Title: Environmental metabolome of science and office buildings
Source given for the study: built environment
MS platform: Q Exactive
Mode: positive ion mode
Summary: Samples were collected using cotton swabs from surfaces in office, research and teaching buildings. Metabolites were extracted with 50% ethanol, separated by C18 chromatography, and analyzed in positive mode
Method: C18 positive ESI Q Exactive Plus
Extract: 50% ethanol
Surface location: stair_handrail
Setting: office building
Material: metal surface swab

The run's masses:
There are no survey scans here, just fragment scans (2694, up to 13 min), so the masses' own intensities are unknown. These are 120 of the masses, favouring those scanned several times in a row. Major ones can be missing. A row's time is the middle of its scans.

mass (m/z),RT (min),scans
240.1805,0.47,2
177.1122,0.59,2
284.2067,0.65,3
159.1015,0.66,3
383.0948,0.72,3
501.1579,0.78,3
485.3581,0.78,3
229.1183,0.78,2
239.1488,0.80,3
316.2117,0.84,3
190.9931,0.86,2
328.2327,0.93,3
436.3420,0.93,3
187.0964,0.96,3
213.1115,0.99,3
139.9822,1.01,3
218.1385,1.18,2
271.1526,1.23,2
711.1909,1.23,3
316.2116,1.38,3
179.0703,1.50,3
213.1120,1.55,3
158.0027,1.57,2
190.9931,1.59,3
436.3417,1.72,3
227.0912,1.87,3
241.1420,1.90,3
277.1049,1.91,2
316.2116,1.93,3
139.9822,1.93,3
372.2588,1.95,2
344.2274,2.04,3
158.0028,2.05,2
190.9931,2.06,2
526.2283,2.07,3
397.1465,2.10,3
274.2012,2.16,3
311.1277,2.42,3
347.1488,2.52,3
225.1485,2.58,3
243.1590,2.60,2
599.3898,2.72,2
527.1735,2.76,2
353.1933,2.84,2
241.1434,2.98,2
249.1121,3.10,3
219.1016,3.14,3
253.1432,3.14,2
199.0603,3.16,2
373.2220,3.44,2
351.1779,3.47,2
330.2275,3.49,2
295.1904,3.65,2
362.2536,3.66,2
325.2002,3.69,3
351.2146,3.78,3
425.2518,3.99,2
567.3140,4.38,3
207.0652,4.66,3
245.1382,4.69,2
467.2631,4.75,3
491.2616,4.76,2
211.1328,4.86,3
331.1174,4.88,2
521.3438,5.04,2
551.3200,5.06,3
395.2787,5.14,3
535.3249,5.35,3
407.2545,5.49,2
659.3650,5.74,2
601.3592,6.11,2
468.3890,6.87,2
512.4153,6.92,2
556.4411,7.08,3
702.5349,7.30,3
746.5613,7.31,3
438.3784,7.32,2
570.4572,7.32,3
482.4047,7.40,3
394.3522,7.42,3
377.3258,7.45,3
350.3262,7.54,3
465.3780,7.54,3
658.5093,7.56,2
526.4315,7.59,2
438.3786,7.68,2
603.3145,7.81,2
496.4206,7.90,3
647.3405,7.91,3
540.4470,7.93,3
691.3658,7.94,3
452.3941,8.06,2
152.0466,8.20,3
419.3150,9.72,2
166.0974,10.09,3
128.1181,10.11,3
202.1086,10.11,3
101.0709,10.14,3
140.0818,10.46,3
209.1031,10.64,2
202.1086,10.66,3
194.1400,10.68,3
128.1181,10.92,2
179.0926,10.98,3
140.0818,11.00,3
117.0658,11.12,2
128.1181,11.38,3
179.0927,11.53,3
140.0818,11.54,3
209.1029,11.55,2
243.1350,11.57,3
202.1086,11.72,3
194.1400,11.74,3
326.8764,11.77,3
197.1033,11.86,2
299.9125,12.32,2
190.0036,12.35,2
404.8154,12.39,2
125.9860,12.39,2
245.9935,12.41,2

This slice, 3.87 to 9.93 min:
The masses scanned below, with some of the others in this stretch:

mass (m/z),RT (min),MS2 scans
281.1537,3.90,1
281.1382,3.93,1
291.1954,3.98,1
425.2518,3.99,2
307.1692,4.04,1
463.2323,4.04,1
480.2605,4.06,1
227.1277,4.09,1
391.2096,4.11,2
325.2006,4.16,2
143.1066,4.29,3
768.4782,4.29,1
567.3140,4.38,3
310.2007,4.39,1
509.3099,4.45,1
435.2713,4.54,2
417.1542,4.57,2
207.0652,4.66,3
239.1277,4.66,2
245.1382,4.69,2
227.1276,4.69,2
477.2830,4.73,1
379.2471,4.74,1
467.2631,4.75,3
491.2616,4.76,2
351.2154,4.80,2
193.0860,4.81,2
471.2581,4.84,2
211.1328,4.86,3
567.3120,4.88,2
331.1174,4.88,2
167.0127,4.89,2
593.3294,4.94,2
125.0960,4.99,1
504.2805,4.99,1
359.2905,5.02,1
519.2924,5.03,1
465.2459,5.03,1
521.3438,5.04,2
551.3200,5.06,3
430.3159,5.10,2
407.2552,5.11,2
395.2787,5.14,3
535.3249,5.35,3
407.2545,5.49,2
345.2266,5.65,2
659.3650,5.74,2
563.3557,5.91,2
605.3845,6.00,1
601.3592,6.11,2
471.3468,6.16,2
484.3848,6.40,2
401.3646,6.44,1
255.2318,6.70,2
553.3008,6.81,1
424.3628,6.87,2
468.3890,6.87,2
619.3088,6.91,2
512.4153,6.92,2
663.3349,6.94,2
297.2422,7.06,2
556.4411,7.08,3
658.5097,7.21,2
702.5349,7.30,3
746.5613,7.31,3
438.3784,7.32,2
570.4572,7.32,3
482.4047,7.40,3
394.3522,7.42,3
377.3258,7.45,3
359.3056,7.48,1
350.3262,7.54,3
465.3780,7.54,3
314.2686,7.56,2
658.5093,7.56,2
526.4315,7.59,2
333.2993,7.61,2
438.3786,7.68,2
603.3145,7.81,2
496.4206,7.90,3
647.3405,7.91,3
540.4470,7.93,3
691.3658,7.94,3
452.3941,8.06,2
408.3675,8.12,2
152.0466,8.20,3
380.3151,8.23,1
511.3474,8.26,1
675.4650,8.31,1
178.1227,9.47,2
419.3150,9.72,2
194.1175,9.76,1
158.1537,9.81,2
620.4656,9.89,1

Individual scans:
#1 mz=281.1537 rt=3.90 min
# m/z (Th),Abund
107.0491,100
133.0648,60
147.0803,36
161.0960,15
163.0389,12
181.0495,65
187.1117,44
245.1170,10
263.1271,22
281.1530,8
Composition C19H21O2+; not identified further. (p = 0.98).
Peak assignments:
- 281.1530 C19H21O2+ (precursor)
- 187.1117 C13H15O+ (C6H6O lost)
- 161.0960 C11H13O+
- 147.0803 C10H11O+
- 133.0648 C9H9O+
- 107.0491 C7H7O+

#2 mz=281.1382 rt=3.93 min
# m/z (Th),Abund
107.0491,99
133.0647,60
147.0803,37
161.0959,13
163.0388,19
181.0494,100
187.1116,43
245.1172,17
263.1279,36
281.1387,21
Composition C15H21O5+; not identified further. (p = 0.99).
Peak assignments:
- 281.1387 C15H21O5+ (precursor)
- 263.1279 C15H19O4+ (H2O lost)
- 245.1172 C15H17O3+ (2 H2O lost)
- 187.1116 C13H15O+ (C2H6O4 lost)
- 181.0494 C9H9O4+
- 163.0388 C9H7O3+
- 161.0959 C11H13O+
- 147.0803 C10H11O+
- 133.0647 C9H9O+
- 107.0491 C7H7O+

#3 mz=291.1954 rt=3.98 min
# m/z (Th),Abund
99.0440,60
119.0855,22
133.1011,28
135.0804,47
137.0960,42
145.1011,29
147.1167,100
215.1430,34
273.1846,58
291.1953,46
Ion C18H27O3+, likely [M+H]+ of C18H26O3; structure open. (p = 0.81).
Peak assignments:
- 291.1953 C18H27O3+ (precursor)
- 273.1846 C18H25O2+ (H2O lost)
- 215.1430 C15H19O+ (C3H8O2 lost)
- 147.1167 C11H15+
- 145.1011 C11H13+
- 137.0960 C9H13O+
- 135.0804 C9H11O+
- 133.1011 C10H13+
- 119.0855 C9H11+
- 99.0440 C5H7O2+

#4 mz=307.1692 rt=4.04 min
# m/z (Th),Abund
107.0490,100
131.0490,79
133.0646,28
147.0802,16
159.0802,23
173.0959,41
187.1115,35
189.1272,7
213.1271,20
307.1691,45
Composition C21H23O2+; not identified further. (p = 0.98).
Peak assignments:
- 307.1691 C21H23O2+ (precursor)
- 213.1271 C15H17O+ (C6H6O lost)
- 189.1272 C13H17O+
- 187.1115 C13H15O+
- 173.0959 C12H13O+
- 159.0802 C11H11O+
- 147.0802 C10H11O+
- 133.0646 C9H9O+
- 131.0490 C9H7O+
- 107.0490 C7H7O+

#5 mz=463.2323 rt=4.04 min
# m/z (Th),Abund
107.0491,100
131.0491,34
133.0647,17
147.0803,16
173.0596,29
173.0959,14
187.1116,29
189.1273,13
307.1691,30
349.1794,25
Level 3: C25H34O8 | [M+H]+ | 2-[1,7-bis(4-hydroxyphenyl)heptan-3-yloxy]-6-(hydroxymethyl)oxane-3,4,5-triol or isomer | OCC1OC(OC(CCCCc2ccc(O)cc2)CCc2ccc(O)cc2)C(O)C(O)C1O.
Peak assignments:
- 349.1794 C23H25O3+
- 189.1273 C13H17O+
- 187.1116 C13H15O+
- 173.0959 C12H13O+
- 173.0596 C11H9O2+
- 147.0803 C10H11O+
- 133.0647 C9H9O+
- 131.0491 C9H7O+
- 107.0491 C7H7O+

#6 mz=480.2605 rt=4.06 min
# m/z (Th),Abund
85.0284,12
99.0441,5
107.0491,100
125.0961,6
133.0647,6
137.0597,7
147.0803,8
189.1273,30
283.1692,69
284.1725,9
Appears at about the same time as scan 5, and together they fit one molecule, C25H34O8, as [M+H]+ there and [M+NH4]+ here. C25H34O8, [M+NH4]+: 2-[1,7-bis(4-hydroxyphenyl)heptan-3-yloxy]-6-(hydroxymethyl)oxane-3,4,5-triol or an isomer (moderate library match). OCC1OC(OC(CCCCc2ccc(O)cc2)CCc2ccc(O)cc2)C(O)C(O)C1O. Class: Diarylheptanoids.
Peak assignments:
- 283.1692 C19H23O2+
- 189.1273 C13H17O+
- 147.0803 C10H11O+
- 133.0647 C9H9O+
- 107.0491 C7H7O+
- 85.0284 C4H5O2+

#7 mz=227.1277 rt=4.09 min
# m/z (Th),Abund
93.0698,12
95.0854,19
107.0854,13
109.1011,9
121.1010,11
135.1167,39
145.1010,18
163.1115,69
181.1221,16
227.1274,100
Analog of Dodecanedioic acid (O=C(O)CCCCCCCCCCC(=O)O); mass difference -4.0313, -H4. Likely C12H18O4, observed as [M+H]+. The formula is firmer than the structure.
Peak assignments:
- 227.1274 C12H19O4+ (precursor)
- 181.1221 C11H17O2+ (CH2O2 lost)
- 163.1115 C11H15O+ (CH2O2 + H2O lost)
- 145.1010 C11H13+
- 135.1167 C10H15+ (C2H4O4 lost)
- 121.1010 C9H13+
- 109.1011 C8H13+
- 107.0854 C8H11+
- 95.0854 C7H11+
- 93.0698 C7H9+

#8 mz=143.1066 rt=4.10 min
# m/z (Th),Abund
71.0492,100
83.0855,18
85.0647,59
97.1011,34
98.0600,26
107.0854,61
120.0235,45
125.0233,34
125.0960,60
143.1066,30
Composition C8H15O2+; not identified further. (p = 1.00).
Peak assignments:
- 143.1066 C8H15O2+ (precursor)
- 125.0960 C8H13O+ (H2O lost)
- 107.0854 C8H11+ (2 H2O lost)
- 97.1011 C7H13+ (CH2O2 lost)
- 85.0647 C5H9O+ (C3H6O lost)
- 83.0855 C6H11+ (C2H4O2 lost)
- 71.0492 C4H7O+ (C4H8O lost)

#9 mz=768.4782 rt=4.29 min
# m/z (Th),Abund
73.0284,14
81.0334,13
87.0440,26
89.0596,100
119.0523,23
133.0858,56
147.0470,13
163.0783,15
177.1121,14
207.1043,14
Fragments with one fitting formula: 133.0858 C6H13O3+, 89.0596 C4H9O2+, 87.0440 C4H7O2+, 81.0334 C5H5O+, 73.0284 C3H5O2+. Often a marker: 133.0858 (polyethylene glycol unit), 89.0596 (polyethylene glycol unit); isomers are possible.

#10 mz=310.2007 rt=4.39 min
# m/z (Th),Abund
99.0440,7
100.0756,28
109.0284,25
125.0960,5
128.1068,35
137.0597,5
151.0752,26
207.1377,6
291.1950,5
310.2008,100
Tentatively 4-[3-(4-butoxyphenoxy)propyl]-4-oxidomorpholin-4-ium, CCCCOc1ccc(OCCC[N+]2([O-])CCOCC2)cc1 or a related isomer (C17H27NO4, [M+H]+). (p = 0.50).
Peak assignments:
- 310.2008 C17H28NO4+ (precursor)
- 207.1377 C13H19O2+
- 151.0752 C9H11O2+
- 137.0597 C8H9O2+
- 128.1068 C7H14NO+
- 125.0960 C8H13O+
- 109.0284 C6H5O2+
- 100.0756 C5H10NO+
- 99.0440 C5H7O2+
Chance of each structure for C17H27NO4 [M+H]+:
- 0.35 4-[3-(4-butoxyphenoxy)propyl]-4-oxidomorpholin-4-ium, CCCCOc1ccc(OCCC[N+]2([O-])CCOCC2)cc1
- 0.65 something else

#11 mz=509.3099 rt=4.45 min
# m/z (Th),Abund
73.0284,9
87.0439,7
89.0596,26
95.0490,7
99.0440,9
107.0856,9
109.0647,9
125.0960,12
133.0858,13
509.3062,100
Fragments with one fitting formula: 133.0858 C6H13O3+, 125.0960 C8H13O+, 109.0647 C7H9O+, 107.0856 C8H11+, 99.0440 C5H7O2+, 95.0490 C6H7O+, 89.0596 C4H9O2+, 87.0439 C4H7O2+, 73.0284 C3H5O2+. Often a marker: 133.0858 (polyethylene glycol unit), 89.0596 (polyethylene glycol unit); isomers are possible.

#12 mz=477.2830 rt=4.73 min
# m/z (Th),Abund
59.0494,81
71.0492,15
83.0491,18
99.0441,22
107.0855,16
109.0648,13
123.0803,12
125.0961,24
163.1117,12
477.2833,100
Tentative formulas, best first: C27H41O7+ 0.66. If right, neutral C27H40O7, [M+H]+. Under C27H41O7+: assigned product ions: 163.1117 C11H15O+, 125.0961 C8H13O+, 123.0803 C8H11O+, 109.0648 C7H9O+, 107.0855 C8H11+, 99.0441 C5H7O2+, 83.0491 C5H7O+, 71.0492 C4H7O+, 59.0494 C3H7O+.

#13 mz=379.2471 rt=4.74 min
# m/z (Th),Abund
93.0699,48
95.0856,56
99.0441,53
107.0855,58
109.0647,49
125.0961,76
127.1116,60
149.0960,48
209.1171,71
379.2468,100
Ion C22H35O5+, likely [M+H]+ of C22H34O5; structure open. (p = 0.81).
Peak assignments:
- 379.2468 C22H35O5+ (precursor)
- 209.1171 C12H17O3+
- 149.0960 C10H13O+
- 127.1116 C8H15O+
- 125.0961 C8H13O+
- 109.0647 C7H9O+
- 107.0855 C8H11+
- 99.0441 C5H7O2+
- 95.0856 C7H11+
- 93.0699 C7H9+

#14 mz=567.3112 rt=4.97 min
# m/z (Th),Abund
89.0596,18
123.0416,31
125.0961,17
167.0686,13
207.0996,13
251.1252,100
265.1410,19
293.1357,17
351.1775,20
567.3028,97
Fragments with one fitting formula: 125.0961 C8H13O+, 89.0596 C4H9O2+. Often a marker: 89.0596 (polyethylene glycol unit); isomers are possible.

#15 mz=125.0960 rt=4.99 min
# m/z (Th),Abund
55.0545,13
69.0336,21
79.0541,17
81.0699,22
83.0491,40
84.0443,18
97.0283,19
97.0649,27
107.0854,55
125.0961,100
Ion C8H13O+, likely [M+H]+ of C8H12O; structure open. (p = 0.80).
Peak assignments:
- 125.0961 C8H13O+ (precursor)
- 107.0854 C8H11+ (H2O lost)
- 97.0649 C6H9O+ (C2H4 lost)
- 83.0491 C5H7O+ (C3H6 lost)
- 81.0699 C6H9+ (C2H4O lost)
- 79.0541 C6H7+ (C2H6O lost)
- 69.0336 C4H5O+ (C4H8 lost)
- 55.0545 C4H7+ (C4H6O lost)
Chance of each structure for C8H12O [M+H]+:
- 0.07 5-ethyl-4-methylcyclopent-2-en-1-one, CCC1C(=O)C=CC1C
- 0.06 2-butylfuran, CCCCc1ccco1
- 0.04 2,3-Dimethyl-2-cyclohexen-1-one, CC1=C(C)C(=O)CCC1
- 0.83 something else

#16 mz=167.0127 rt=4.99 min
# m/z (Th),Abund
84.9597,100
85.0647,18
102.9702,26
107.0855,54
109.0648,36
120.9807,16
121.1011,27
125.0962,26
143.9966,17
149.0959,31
Likely inorganic or metal-containing ion. This scan alone may not settle the call. (p = 0.78)

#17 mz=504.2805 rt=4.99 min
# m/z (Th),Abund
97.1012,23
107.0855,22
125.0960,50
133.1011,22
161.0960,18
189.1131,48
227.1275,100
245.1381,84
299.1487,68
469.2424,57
Ion C24H42NO10+, likely [M+NH4]+ of C24H38O10; structure open. This scan alone may not settle the call. (p = 0.85).
Peak assignments:
- 469.2424 C24H37O9+ (H2O + NH3 lost)
- 299.1487 C15H23O6+
- 245.1381 C12H21O5+
- 227.1275 C12H19O4+
- 161.0960 C11H13O+
- 133.1011 C10H13+
- 125.0960 C8H13O+
- 107.0855 C8H11+
- 97.1012 C7H13+

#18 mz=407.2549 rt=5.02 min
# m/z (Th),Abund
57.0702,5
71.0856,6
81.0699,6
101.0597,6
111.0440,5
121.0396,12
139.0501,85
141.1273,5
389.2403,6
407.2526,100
Ion C22H35N2O5+, likely [M+H]+ of C22H34N2O5; structure open. This scan alone may not settle the call. (p = 0.72).
Peak assignments:
- 407.2526 C22H35N2O5+ (precursor)
- 141.1273 C9H17O+
- 139.0501 C6H7N2O2+
- 121.0396 C6H5N2O+
- 111.0440 C6H7O2+
- 101.0597 C5H9O2+
- 81.0699 C6H9+
- 71.0856 C5H11+
- 57.0702 C4H9+
Chance of each structure for C22H34N2O5 [M+H]+:
- 0.13 O=C(O)CCCCCCCCCCCCCCC(=O)Nc1ncccc1C(=O)O (in silico)
- 0.87 something else

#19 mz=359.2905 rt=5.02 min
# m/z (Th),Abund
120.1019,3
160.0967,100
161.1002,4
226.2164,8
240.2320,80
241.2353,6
Tentative formulas, best first: C19H39N2O4+ 0.55. If right, neutral C19H38N2O4, [M+H]+. Under C19H39N2O4+: assigned product ions: 240.2320 C15H30NO+, 226.2164 C14H28NO+, 160.0967 C7H14NO3+.

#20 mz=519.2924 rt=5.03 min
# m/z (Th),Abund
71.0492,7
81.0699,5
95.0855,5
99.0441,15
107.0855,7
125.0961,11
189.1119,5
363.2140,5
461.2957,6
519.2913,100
Ion formula probably C27H44NaO8+. (p = 0.59).
Peak assignments:
- 519.2913 C27H44NaO8+ (precursor)
- 363.2140 C19H32NaO5+
- 189.1119 C9H17O4+
- 125.0961 C8H13O+
- 107.0855 C8H11+
- 99.0441 C5H7O2+
- 95.0855 C7H11+
- 81.0699 C6H9+
- 71.0492 C4H7O+

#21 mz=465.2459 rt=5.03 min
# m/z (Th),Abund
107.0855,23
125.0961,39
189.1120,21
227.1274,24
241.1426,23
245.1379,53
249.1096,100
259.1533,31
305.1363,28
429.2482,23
Fragments with one fitting formula: 125.0961 C8H13O+, 107.0855 C8H11+.

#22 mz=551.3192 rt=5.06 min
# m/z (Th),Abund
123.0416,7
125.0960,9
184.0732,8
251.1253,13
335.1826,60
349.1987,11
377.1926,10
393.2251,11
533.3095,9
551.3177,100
Ion formula probably C28H48NaO9+. (p = 0.69).
Peak assignments:
- 551.3177 C28H48NaO9+ (precursor)
- 533.3095 C28H46NaO8+ (H2O lost)
- 393.2251 C20H34NaO6+
- 377.1926 C19H30NaO6+
- 349.1987 C18H30NaO5+
- 335.1826 C17H28NaO5+
- 251.1253 C12H20NaO4+
- 125.0960 C8H13O+
- 123.0416 C5H8NaO2+

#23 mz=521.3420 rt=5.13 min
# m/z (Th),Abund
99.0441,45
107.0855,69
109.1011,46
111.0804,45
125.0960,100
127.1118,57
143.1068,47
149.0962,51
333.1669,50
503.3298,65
Fragments with one fitting formula: 149.0962 C10H13O+, 143.1068 C8H15O2+, 127.1118 C8H15O+, 125.0960 C8H13O+, 111.0804 C7H11O+, 109.1011 C8H13+, 107.0855 C8H11+, 99.0441 C5H7O2+.

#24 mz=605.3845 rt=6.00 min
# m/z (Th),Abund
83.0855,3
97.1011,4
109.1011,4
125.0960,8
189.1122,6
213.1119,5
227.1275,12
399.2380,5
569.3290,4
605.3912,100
Fragments with one fitting formula: 125.0960 C8H13O+, 109.1011 C8H13+, 97.1011 C7H13+, 83.0855 C6H11+.

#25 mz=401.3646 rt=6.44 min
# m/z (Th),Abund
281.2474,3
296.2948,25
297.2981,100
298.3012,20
Ion formula probably C23H47N2O3+. The selected precursor is its M+2 isotope peak.

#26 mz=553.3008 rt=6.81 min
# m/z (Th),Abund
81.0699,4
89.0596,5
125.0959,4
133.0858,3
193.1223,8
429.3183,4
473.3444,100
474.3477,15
Ion C24H50NaO10S+, likely [M+Na]+ of C24H50O10S; structure open. (p = 0.85). Class: Organic sulfuric acids and derivatives. Another ion of the same compound would help confirm this.
Peak assignments:
- 473.3444 C24H50NaO7+ (SO3 lost)
- 429.3183 C22H46NaO6+
- 193.1223 C12H17O2+
- 125.0959 C8H13O+
- 89.0596 C4H9O2+

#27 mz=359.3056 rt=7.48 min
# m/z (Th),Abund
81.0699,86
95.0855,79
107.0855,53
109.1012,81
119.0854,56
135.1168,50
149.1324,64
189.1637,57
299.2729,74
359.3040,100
Tentative formulas, best first: C23H39N2O+ 0.65. If right, neutral C23H38N2O, [M+H]+. Under C23H39N2O+: assigned product ions: 299.2729 C22H35+, 189.1637 C14H21+, 149.1324 C11H17+, 135.1168 C10H15+, 119.0854 C9H11+, 109.1012 C8H13+, 107.0855 C8H11+, 95.0855 C7H11+, 81.0699 C6H9+.

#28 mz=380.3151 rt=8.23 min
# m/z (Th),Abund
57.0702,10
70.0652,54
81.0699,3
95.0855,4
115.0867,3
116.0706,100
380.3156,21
Tentatively the lipid FA 18:2 amide of valine (C23H41NO3, [M+H]+). (p = 0.58).
Peak assignments:
- 380.3156 C23H42NO3+ (precursor)
- 116.0706 C5H10NO2+
- 95.0855 C7H11+
- 70.0652 C4H8N+
- 57.0702 C4H9+

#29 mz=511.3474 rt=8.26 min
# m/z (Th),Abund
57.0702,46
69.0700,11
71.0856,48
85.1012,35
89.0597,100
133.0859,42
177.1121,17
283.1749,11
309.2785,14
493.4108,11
Tentative formulas, best first: C25H51O10+ 0.72. If right, neutral C25H50O10, [M+H]+. Under C25H51O10+: assigned product ions: 283.1749 C12H27O7+, 177.1121 C8H17O4+, 133.0859 C6H13O3+, 89.0597 C4H9O2+, 85.1012 C6H13+, 71.0856 C5H11+, 69.0700 C5H9+, 57.0702 C4H9+.

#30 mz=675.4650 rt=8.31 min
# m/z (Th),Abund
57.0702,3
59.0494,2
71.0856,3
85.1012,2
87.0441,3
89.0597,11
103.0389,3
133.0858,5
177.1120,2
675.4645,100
Ion formula probably C34H68NaO11+. Another ion of the same compound would help confirm this. (p = 0.70).
Peak assignments:
- 675.4645 C34H68NaO11+ (precursor)
- 177.1120 C8H17O4+
- 133.0858 C6H13O3+
- 103.0389 C4H7O3+
- 89.0597 C4H9O2+
- 87.0441 C4H7O2+
- 85.1012 C6H13+
- 71.0856 C5H11+
- 59.0494 C3H7O+
- 57.0702 C4H9+

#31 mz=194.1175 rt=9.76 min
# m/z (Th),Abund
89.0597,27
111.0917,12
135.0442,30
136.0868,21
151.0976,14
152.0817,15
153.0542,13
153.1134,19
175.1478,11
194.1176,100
Ion C11H16NO2+, likely [M+H]+ of C11H15NO2; structure open.

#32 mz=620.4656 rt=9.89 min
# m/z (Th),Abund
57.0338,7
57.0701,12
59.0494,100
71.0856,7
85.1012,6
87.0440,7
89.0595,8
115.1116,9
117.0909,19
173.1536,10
Fragments with one fitting formula: 173.1536 C10H21O2+, 117.0909 C6H13O2+, 115.1116 C7H15O+, 89.0595 C4H9O2+, 87.0440 C4H7O2+, 85.1012 C6H13+, 71.0856 C5H11+, 59.0494 C3H7O+, 57.0701 C4H9+, 57.0338 C3H5O+. Tentative formulas, best first: C33H67NO7P+ 0.36; C40H62NO4+ 0.14.

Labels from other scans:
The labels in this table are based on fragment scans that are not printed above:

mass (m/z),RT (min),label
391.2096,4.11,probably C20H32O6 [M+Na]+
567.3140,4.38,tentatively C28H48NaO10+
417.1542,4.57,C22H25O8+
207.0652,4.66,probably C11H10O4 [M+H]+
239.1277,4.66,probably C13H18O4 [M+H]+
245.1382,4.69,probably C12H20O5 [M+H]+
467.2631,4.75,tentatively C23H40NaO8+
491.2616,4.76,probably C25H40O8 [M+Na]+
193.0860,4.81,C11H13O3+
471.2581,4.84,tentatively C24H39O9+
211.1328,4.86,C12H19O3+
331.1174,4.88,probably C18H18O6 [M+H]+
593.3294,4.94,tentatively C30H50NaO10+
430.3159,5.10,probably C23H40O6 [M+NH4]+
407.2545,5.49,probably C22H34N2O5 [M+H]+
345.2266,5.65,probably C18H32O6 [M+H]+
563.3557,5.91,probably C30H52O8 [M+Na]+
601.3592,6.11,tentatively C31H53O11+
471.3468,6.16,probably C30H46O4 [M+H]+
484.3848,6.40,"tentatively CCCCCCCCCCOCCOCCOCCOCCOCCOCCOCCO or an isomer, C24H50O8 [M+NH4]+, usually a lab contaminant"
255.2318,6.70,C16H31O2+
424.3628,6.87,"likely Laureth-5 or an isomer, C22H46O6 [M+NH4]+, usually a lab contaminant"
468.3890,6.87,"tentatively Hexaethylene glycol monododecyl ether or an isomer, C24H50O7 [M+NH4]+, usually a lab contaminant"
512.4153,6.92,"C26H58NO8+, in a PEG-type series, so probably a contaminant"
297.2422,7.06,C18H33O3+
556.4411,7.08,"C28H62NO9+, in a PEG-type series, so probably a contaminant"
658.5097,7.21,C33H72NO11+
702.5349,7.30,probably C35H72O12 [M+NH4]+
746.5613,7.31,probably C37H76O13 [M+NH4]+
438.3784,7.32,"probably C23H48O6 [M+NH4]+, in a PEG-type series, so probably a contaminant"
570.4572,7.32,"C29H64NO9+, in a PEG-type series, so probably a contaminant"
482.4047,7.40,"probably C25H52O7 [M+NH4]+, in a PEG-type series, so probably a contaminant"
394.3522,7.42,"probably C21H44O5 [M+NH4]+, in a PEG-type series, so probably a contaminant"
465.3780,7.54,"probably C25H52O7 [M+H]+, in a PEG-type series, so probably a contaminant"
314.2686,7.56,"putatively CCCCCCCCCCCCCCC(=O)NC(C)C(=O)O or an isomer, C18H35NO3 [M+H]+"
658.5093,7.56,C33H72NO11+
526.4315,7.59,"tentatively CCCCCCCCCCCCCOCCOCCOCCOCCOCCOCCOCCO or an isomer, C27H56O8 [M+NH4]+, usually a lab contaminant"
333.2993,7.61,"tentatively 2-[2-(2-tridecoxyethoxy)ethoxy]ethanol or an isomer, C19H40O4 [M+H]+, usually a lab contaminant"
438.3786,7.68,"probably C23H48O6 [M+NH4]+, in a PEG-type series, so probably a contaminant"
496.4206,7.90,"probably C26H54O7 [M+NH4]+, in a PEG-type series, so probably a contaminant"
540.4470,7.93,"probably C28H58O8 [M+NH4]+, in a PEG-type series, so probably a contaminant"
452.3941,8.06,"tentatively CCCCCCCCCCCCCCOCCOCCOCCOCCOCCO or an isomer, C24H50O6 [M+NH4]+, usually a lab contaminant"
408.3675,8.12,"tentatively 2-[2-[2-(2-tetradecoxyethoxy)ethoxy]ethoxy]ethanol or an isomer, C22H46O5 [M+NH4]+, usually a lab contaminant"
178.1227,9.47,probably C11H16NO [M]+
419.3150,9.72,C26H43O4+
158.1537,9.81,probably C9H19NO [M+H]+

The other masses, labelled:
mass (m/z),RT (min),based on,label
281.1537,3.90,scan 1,C19H21O2+
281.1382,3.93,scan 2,C15H21O5+
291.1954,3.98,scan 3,probably C18H26O3 [M+H]+
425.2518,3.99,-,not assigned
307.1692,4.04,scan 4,C21H23O2+
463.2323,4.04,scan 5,"tentatively 2-[1,7-bis(4-hydroxyphenyl)heptan-3-yloxy]-6-(hydroxymethyl)oxane-3,4,5-triol or an isomer, C25H34O8 [M+H]+"
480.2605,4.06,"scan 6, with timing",probably [M+NH4]+ of the molecule that gives 463.2323 (C25H34O8)
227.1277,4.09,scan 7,probably C12H18O4 [M+H]+
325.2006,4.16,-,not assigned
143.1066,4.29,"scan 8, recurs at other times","C8H15O2+ (perhaps background, or a peak's tail)"
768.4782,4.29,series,"likely a PEG-type polymer or detergent, in a series with steps of C2H4O"
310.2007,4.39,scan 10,"tentatively 4-[3-(4-butoxyphenoxy)propyl]-4-oxidomorpholin-4-ium or an isomer, C17H27NO4 [M+H]+"
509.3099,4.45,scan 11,not assigned
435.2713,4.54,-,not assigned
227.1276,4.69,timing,probably [M+H-H2O]+ of the molecule that gives 245.1382 (C12H20O5)
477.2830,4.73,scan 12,not assigned
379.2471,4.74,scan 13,probably C22H34O5 [M+H]+
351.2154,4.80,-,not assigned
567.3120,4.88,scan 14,not assigned
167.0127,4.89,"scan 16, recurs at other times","probably an inorganic or metal-containing ion (perhaps background, or a peak's tail)"
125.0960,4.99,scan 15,probably C8H12O [M+H]+
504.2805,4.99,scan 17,probably C24H38O10 [M+NH4]+
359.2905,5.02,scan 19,not assigned
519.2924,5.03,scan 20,tentatively C27H44NaO8+
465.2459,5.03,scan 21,not assigned
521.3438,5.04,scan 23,not assigned
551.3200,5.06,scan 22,tentatively C28H48NaO9+
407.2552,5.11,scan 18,probably C22H34N2O5 [M+H]+
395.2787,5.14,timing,probably [M+H-H2O]+ of the molecule that gives 430.3159 (C23H40O6)
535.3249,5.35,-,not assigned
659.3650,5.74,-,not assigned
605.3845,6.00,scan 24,not assigned
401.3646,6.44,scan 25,perhaps an isotope peak of C23H47N2O3+
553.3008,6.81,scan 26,probably C24H50O10S [M+Na]+
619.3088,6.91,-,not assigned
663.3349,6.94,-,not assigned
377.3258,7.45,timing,"probably [M+H]+ of the molecule that gives 394.3522 (C21H44O5), in a PEG-type series, so probably a contaminant"
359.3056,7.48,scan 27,not assigned
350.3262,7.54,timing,"probably [M+NH4]+ of the molecule that gives 333.2993 (tentatively 2-[2-(2-tridecoxyethoxy)ethoxy]ethanol or an isomer), usually a lab contaminant"
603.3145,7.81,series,"likely a PEG-type polymer or detergent, in a series with steps of C2H4O"
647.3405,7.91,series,"likely a PEG-type polymer or detergent, in a series with steps of C2H4O"
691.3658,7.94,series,"likely a PEG-type polymer or detergent, in a series with steps of C2H4O"
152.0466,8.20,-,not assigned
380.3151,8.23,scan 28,"tentatively FA 18:2 amide of valine, C23H41NO3 [M+H]+"
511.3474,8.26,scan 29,not assigned
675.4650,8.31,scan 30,tentatively C34H68NaO11+
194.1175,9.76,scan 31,probably C11H15NO2 [M+H]+
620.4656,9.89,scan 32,not assigned

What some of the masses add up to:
- At 4.04 min, 2 masses probably come from one molecule, tentatively 2-[1,7-bis(4-hydroxyphenyl)heptan-3-yloxy]-6-(hydroxymethyl)oxane-3,4,5-triol or an isomer (C25H34O8): 463.2323 [M+H]+ and 480.2605 [M+NH4]+.
- At 4.69 min, 2 masses probably come from one molecule, C12H20O5: 245.1382 [M+H]+ and 227.1276 [M+H-H2O]+.
- At 5.10 min, 2 masses probably come from one molecule, C23H40O6: 430.3159 [M+NH4]+ and 395.2787 [M+H-H2O]+.
- At 7.42 min, 2 masses probably come from one molecule, C21H44O5, in a PEG-type series, so probably a contaminant: 394.3522 [M+NH4]+ and 377.3258 [M+H]+.
- At 7.61 min, 2 masses probably come from one molecule, tentatively 2-[2-(2-tridecoxyethoxy)ethoxy]ethanol or an isomer (C19H40O4), usually a lab contaminant: 333.2993 [M+H]+ and 350.3262 [M+NH4]+.